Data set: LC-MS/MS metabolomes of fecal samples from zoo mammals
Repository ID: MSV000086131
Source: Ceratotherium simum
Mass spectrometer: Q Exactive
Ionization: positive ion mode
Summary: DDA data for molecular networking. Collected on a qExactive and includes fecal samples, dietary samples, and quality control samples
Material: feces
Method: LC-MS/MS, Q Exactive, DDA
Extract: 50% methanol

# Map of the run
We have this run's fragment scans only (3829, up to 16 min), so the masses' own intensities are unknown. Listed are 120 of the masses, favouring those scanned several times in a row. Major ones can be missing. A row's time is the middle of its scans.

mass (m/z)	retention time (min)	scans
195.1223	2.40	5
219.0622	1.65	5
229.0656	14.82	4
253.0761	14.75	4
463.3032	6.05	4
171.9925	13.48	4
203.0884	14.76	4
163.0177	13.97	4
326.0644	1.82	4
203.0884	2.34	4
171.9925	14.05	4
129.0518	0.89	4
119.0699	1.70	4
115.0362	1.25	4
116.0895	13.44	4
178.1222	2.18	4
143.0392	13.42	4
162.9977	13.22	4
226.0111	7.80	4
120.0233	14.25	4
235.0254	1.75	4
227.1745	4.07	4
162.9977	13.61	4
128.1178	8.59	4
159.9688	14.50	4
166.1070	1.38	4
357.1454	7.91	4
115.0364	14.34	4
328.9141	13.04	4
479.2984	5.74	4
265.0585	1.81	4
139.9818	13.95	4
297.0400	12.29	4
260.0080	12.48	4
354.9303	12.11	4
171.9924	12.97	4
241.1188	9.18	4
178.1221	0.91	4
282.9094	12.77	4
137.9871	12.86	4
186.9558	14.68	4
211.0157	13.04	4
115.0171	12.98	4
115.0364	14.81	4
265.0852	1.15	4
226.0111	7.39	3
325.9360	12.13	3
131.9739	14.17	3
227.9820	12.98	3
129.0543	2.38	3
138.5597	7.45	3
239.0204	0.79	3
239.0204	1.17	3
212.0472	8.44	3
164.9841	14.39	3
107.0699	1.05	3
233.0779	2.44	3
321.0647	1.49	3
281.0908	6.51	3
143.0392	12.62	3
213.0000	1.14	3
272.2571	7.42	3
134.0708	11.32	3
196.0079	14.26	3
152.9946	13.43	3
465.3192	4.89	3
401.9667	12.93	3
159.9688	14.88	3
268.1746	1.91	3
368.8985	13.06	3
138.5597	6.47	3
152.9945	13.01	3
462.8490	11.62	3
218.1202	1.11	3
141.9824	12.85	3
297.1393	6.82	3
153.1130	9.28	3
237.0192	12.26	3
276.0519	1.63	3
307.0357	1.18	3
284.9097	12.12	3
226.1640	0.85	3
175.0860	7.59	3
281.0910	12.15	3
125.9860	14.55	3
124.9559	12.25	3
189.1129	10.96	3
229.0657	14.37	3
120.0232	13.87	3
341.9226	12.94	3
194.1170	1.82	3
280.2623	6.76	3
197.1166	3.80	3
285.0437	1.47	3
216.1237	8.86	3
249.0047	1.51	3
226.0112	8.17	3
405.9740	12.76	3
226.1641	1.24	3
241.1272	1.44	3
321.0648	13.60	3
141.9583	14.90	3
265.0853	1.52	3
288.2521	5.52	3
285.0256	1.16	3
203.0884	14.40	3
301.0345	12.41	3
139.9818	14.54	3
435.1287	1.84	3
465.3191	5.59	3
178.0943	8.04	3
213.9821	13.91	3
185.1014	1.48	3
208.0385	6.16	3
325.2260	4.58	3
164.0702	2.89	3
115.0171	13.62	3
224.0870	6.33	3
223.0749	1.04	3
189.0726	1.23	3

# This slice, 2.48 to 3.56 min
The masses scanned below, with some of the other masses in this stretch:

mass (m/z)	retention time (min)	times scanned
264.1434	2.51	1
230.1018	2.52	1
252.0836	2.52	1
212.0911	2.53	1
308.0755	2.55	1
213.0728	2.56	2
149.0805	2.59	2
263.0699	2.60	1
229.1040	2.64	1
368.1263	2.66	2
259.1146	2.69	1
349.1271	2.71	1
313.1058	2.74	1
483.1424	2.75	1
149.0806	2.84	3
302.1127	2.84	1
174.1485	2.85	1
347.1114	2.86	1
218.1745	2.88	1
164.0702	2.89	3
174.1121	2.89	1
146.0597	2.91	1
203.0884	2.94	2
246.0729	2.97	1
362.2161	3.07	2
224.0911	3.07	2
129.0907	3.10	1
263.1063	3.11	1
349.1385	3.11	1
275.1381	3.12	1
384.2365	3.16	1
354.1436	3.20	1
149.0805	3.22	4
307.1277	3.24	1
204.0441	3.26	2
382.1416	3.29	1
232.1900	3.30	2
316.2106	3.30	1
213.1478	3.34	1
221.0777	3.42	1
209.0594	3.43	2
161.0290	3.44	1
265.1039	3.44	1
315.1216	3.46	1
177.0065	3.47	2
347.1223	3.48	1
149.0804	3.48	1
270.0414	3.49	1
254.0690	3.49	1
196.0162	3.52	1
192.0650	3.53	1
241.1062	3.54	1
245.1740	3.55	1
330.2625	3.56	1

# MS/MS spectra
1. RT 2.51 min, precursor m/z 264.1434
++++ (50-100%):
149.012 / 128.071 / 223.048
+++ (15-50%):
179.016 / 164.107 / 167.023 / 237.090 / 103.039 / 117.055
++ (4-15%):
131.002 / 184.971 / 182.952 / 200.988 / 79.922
Tentative composition C11H22NO6+. Another ion of the same compound would help confirm this.

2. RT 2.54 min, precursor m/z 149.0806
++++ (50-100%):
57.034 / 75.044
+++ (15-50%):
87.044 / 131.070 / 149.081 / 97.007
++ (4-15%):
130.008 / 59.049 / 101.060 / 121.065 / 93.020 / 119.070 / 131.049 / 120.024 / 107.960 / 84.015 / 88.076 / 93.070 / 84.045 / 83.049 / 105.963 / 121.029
The ion is C6H13O4+.
Peak formulas, by exact mass: m/z 149.081 C6H13O4+ (precursor); m/z 131.070 C6H11O3+ (H2O lost); m/z 119.070 C5H11O3+ (CH2O lost); m/z 101.060 C5H9O2+ (CH4O2 lost); m/z 87.044 C4H7O2+ (C2H6O2 lost); m/z 83.049 C5H7O+; m/z 75.044 C3H7O2+ (C3H6O2 lost); m/z 59.049 C3H7O+ (C3H6O3 lost); m/z 57.034 C3H5O+ (C3H8O3 lost)

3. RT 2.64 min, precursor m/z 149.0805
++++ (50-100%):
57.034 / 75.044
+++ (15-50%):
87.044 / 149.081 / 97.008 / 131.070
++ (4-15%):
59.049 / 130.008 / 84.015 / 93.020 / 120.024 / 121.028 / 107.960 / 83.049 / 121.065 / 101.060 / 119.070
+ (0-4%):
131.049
The ion is C6H13O4+.
Peak formulas, by exact mass: m/z 149.081 C6H13O4+ (precursor); m/z 131.070 C6H11O3+ (H2O lost); m/z 119.070 C5H11O3+ (CH2O lost); m/z 101.060 C5H9O2+ (CH4O2 lost); m/z 87.044 C4H7O2+ (C2H6O2 lost); m/z 83.049 C5H7O+; m/z 75.044 C3H7O2+ (C3H6O2 lost); m/z 59.049 C3H7O+ (C3H6O3 lost); m/z 57.034 C3H5O+ (C3H8O3 lost)

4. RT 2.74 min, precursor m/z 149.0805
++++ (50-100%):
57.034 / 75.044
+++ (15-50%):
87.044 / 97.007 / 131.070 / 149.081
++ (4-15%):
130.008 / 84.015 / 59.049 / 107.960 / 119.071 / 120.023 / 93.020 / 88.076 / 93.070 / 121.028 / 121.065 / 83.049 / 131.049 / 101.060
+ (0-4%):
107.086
The ion is C6H13O4+.
Peak formulas, by exact mass: m/z 149.081 C6H13O4+ (precursor); m/z 131.070 C6H11O3+ (H2O lost); m/z 119.071 C5H11O3+ (CH2O lost); m/z 101.060 C5H9O2+ (CH4O2 lost); m/z 87.044 C4H7O2+ (C2H6O2 lost); m/z 83.049 C5H7O+; m/z 75.044 C3H7O2+ (C3H6O2 lost); m/z 59.049 C3H7O+ (C3H6O3 lost); m/z 57.034 C3H5O+ (C3H8O3 lost)

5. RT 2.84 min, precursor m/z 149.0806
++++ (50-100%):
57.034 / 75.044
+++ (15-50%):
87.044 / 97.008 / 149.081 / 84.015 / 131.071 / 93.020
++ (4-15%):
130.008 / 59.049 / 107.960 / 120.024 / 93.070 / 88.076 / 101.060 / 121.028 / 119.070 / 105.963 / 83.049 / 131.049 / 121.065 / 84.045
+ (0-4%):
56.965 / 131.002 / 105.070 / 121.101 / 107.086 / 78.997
The ion is C6H13O4+.
Peak formulas, by exact mass: m/z 149.081 C6H13O4+ (precursor); m/z 131.071 C6H11O3+ (H2O lost); m/z 119.070 C5H11O3+ (CH2O lost); m/z 101.060 C5H9O2+ (CH4O2 lost); m/z 87.044 C4H7O2+ (C2H6O2 lost); m/z 83.049 C5H7O+; m/z 75.044 C3H7O2+ (C3H6O2 lost); m/z 59.049 C3H7O+ (C3H6O3 lost); m/z 57.034 C3H5O+ (C3H8O3 lost)

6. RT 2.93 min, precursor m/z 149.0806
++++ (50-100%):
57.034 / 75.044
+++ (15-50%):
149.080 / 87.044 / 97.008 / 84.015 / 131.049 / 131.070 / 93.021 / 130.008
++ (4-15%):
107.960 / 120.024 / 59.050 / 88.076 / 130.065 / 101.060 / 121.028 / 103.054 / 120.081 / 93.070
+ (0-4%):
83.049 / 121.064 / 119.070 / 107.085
The ion is C6H13O4+.
Peak formulas, by exact mass: m/z 149.080 C6H13O4+ (precursor); m/z 131.070 C6H11O3+ (H2O lost); m/z 101.060 C5H9O2+ (CH4O2 lost); m/z 87.044 C4H7O2+ (C2H6O2 lost); m/z 75.044 C3H7O2+ (C3H6O2 lost); m/z 59.050 C3H7O+ (C3H6O3 lost); m/z 57.034 C3H5O+ (C3H8O3 lost)

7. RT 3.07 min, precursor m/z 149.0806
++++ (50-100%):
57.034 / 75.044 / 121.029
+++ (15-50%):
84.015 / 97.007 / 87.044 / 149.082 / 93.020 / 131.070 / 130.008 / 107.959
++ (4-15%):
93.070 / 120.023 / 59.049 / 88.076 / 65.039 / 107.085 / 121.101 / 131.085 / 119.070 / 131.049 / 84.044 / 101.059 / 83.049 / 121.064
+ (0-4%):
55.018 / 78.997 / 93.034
The ion is C6H13O4+.
Peak formulas, by exact mass: m/z 149.082 C6H13O4+ (precursor); m/z 131.070 C6H11O3+ (H2O lost); m/z 119.070 C5H11O3+ (CH2O lost); m/z 101.059 C5H9O2+ (CH4O2 lost); m/z 87.044 C4H7O2+ (C2H6O2 lost); m/z 83.049 C5H7O+; m/z 75.044 C3H7O2+ (C3H6O2 lost); m/z 65.039 C5H5+; m/z 59.049 C3H7O+ (C3H6O3 lost); m/z 57.034 C3H5O+ (C3H8O3 lost)

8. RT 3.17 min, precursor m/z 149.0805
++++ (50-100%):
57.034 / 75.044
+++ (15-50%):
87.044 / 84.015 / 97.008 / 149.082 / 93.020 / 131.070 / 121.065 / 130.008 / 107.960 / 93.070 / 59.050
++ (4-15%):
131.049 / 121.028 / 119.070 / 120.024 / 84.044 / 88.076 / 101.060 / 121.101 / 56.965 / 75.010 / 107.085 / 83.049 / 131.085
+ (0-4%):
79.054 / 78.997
The ion is C6H13O4+.
Peak formulas, by exact mass: m/z 149.082 C6H13O4+ (precursor); m/z 131.070 C6H11O3+ (H2O lost); m/z 119.070 C5H11O3+ (CH2O lost); m/z 101.060 C5H9O2+ (CH4O2 lost); m/z 87.044 C4H7O2+ (C2H6O2 lost); m/z 83.049 C5H7O+; m/z 75.044 C3H7O2+ (C3H6O2 lost); m/z 59.050 C3H7O+ (C3H6O3 lost); m/z 57.034 C3H5O+ (C3H8O3 lost)

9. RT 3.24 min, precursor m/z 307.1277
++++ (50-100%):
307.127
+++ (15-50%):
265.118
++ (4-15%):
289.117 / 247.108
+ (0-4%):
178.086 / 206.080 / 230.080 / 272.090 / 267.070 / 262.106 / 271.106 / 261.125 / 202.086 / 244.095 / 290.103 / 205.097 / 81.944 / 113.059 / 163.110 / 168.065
Ion C15H19N2O5+, likely [M+H]+ of C15H18N2O5; structure open.
Peak formulas, by exact mass: m/z 307.127 C15H19N2O5+ (precursor); m/z 265.118 C13H17N2O4+ (C2H2O lost); m/z 262.106 C14H16NO4+ (CH3NO lost); m/z 247.108 C13H15N2O3+ (C2H4O2 lost); m/z 205.097 C11H13N2O2+; m/z 202.086 C12H12NO2+; m/z 178.086 C10H12NO2+; m/z 113.059 C6H9O2+

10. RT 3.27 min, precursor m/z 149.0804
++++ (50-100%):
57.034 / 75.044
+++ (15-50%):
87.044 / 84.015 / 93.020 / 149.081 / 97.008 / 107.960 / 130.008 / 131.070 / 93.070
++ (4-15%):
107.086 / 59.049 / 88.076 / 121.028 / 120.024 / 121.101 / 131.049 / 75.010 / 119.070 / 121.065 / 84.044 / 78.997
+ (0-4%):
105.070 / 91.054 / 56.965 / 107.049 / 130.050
The ion is C6H13O4+.
Peak formulas, by exact mass: m/z 149.081 C6H13O4+ (precursor); m/z 131.070 C6H11O3+ (H2O lost); m/z 119.070 C5H11O3+ (CH2O lost); m/z 87.044 C4H7O2+ (C2H6O2 lost); m/z 75.044 C3H7O2+ (C3H6O2 lost); m/z 59.049 C3H7O+ (C3H6O3 lost); m/z 57.034 C3H5O+ (C3H8O3 lost)

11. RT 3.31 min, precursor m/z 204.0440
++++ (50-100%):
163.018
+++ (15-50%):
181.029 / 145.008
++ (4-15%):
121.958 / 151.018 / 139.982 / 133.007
The ion is C14H6NO+. May be an in-source fragment.

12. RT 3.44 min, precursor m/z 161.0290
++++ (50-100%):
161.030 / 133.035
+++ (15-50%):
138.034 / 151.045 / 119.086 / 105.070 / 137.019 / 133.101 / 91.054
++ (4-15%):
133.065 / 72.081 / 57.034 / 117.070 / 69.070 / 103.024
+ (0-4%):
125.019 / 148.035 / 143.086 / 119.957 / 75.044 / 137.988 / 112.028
Probably not a sample metabolite as such: magnesium adduct ion, MgC4H9O5+.

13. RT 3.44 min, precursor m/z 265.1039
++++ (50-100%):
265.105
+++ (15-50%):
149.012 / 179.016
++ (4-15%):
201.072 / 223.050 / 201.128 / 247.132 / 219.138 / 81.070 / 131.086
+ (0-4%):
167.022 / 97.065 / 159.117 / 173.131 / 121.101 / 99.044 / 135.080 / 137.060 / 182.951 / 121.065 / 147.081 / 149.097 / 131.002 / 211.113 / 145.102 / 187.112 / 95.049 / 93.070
The ion is C12H18NaO5+. Another ion of the same compound would help confirm this.

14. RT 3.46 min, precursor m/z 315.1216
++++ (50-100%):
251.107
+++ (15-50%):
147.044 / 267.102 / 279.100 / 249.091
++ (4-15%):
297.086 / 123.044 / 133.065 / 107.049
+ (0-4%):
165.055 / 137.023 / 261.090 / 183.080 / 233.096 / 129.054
Ion C18H19O5+, likely [M+H]+ of C18H18O5; structure open.
Peak formulas, by exact mass: m/z 267.102 C17H15O3+ (CH4O2 lost); m/z 251.107 C17H15O2+ (CH2O2 + H2O lost); m/z 249.091 C17H13O2+; m/z 147.044 C9H7O2+; m/z 133.065 C9H9O+; m/z 123.044 C7H7O2+; m/z 107.049 C7H7O+

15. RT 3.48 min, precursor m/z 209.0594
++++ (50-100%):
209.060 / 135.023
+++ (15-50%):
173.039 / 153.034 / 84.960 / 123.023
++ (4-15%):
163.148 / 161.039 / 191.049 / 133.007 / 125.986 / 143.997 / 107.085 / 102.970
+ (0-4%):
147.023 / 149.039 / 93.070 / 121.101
Mass differences fit H2O to 191.049, 2 H2O to 173.039. Candidate ion formulas, none certain: C14H9O2+ 0.84. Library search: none.

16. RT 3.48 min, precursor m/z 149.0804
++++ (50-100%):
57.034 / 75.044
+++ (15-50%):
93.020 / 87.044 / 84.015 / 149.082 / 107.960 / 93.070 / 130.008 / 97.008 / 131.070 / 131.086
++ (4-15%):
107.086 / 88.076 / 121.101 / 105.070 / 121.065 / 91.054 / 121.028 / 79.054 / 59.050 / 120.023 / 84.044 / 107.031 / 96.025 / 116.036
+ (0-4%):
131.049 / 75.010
The ion is C6H13O4+.
Peak formulas, by exact mass: m/z 149.082 C6H13O4+ (precursor); m/z 131.070 C6H11O3+ (H2O lost); m/z 87.044 C4H7O2+ (C2H6O2 lost); m/z 75.044 C3H7O2+ (C3H6O2 lost); m/z 59.050 C3H7O+ (C3H6O3 lost); m/z 57.034 C3H5O+ (C3H8O3 lost)

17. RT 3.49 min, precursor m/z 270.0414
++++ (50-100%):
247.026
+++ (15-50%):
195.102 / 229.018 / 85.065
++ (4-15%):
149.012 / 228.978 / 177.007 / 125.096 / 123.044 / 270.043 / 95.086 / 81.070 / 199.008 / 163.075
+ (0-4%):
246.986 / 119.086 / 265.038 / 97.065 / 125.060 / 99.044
Probably not a sample metabolite as such: iron adduct ion, FeC11H15N2ONa+.

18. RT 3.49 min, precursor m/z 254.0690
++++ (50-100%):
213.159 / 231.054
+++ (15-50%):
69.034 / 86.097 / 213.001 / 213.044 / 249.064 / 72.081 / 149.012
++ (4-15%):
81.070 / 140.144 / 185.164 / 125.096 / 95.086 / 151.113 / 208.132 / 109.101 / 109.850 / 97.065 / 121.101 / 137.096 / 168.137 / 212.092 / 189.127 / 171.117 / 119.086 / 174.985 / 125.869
Low-mass fragments fit 137.096 C9H13O+, 125.096 C8H13O+, 121.101 C9H13+, 119.086 C9H11+, 109.101 C8H13+, 97.065 C6H9O+, 95.086 C7H11+, 86.097 C5H12N+, 81.070 C6H9+, 72.081 C4H10N+, 69.034 C4H5O+. No confident formula. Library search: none.

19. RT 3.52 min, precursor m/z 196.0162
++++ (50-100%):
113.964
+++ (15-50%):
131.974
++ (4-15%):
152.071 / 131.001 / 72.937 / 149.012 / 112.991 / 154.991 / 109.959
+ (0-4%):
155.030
Probably not a sample metabolite as such: iron adduct ion, FeC6H10N3O+.

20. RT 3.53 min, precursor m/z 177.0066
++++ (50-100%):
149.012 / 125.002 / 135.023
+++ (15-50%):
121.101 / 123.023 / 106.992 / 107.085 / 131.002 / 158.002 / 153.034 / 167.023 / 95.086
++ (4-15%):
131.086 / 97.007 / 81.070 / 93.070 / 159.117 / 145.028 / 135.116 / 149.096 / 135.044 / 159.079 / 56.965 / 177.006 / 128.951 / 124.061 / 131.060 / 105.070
Probably not a sample metabolite as such: calcium adduct ion, CaC5H8NO2Na+.

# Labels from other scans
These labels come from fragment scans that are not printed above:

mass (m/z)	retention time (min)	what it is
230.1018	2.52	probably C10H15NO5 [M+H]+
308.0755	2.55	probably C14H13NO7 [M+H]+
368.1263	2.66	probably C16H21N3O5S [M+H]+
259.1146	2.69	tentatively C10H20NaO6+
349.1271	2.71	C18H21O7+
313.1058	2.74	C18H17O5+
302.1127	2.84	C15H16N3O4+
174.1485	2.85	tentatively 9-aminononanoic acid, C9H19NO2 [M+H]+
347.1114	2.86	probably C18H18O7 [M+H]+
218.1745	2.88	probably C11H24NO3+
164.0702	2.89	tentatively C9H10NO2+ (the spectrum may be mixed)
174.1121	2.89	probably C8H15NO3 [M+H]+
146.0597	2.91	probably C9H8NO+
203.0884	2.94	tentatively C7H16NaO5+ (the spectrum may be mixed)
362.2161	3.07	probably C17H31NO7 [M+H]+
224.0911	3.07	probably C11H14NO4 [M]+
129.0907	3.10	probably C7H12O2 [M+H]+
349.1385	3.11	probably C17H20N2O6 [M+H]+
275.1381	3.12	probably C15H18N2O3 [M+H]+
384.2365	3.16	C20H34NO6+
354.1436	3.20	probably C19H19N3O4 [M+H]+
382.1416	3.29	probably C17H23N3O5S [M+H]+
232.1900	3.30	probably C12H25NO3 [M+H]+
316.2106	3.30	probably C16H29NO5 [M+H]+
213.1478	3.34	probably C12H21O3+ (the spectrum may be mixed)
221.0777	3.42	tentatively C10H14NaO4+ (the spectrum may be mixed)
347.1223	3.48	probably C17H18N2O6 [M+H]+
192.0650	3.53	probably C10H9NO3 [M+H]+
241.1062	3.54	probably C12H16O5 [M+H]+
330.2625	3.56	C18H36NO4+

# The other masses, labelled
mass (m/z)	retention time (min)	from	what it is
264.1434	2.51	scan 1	tentatively C11H22NO6+
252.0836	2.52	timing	probably [M+Na]+ of the molecule that gives 230.1018 (C10H15NO5)
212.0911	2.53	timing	probably [M+H-H2O]+ of the molecule that gives 230.1018 (C10H15NO5)
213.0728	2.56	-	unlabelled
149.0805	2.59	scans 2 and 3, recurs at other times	C6H13O4+ (perhaps background, or a peak's tail)
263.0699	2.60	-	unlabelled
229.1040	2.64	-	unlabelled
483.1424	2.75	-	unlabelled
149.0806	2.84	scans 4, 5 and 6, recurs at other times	C6H13O4+ (perhaps background, or a peak's tail)
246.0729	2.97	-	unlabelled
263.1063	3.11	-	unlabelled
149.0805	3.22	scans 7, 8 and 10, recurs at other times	C6H13O4+ (perhaps background, or a peak's tail)
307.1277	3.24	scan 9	probably C15H18N2O5 [M+H]+
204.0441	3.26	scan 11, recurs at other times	probably C14H6NO+ (perhaps background, or a peak's tail)
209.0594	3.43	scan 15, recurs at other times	unlabelled (perhaps background, or a peak's tail)
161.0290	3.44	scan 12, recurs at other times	probably a magnesium adduct ion (perhaps background, or a peak's tail)
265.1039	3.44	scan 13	probably C12H18NaO5+
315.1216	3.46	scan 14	probably C18H18O5 [M+H]+
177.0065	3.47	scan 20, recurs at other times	probably a calcium adduct ion (perhaps background, or a peak's tail)
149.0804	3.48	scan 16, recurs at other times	C6H13O4+ (perhaps background, or a peak's tail)
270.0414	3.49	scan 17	probably an iron adduct ion
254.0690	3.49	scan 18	unlabelled
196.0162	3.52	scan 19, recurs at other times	probably an iron adduct ion (perhaps background, or a peak's tail)
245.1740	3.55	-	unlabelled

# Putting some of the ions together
- At 2.52 min, 3 masses probably come from one molecule, C10H15NO5: 230.1018 [M+H]+, 252.0836 [M+Na]+ and 212.0911 [M+H-H2O]+.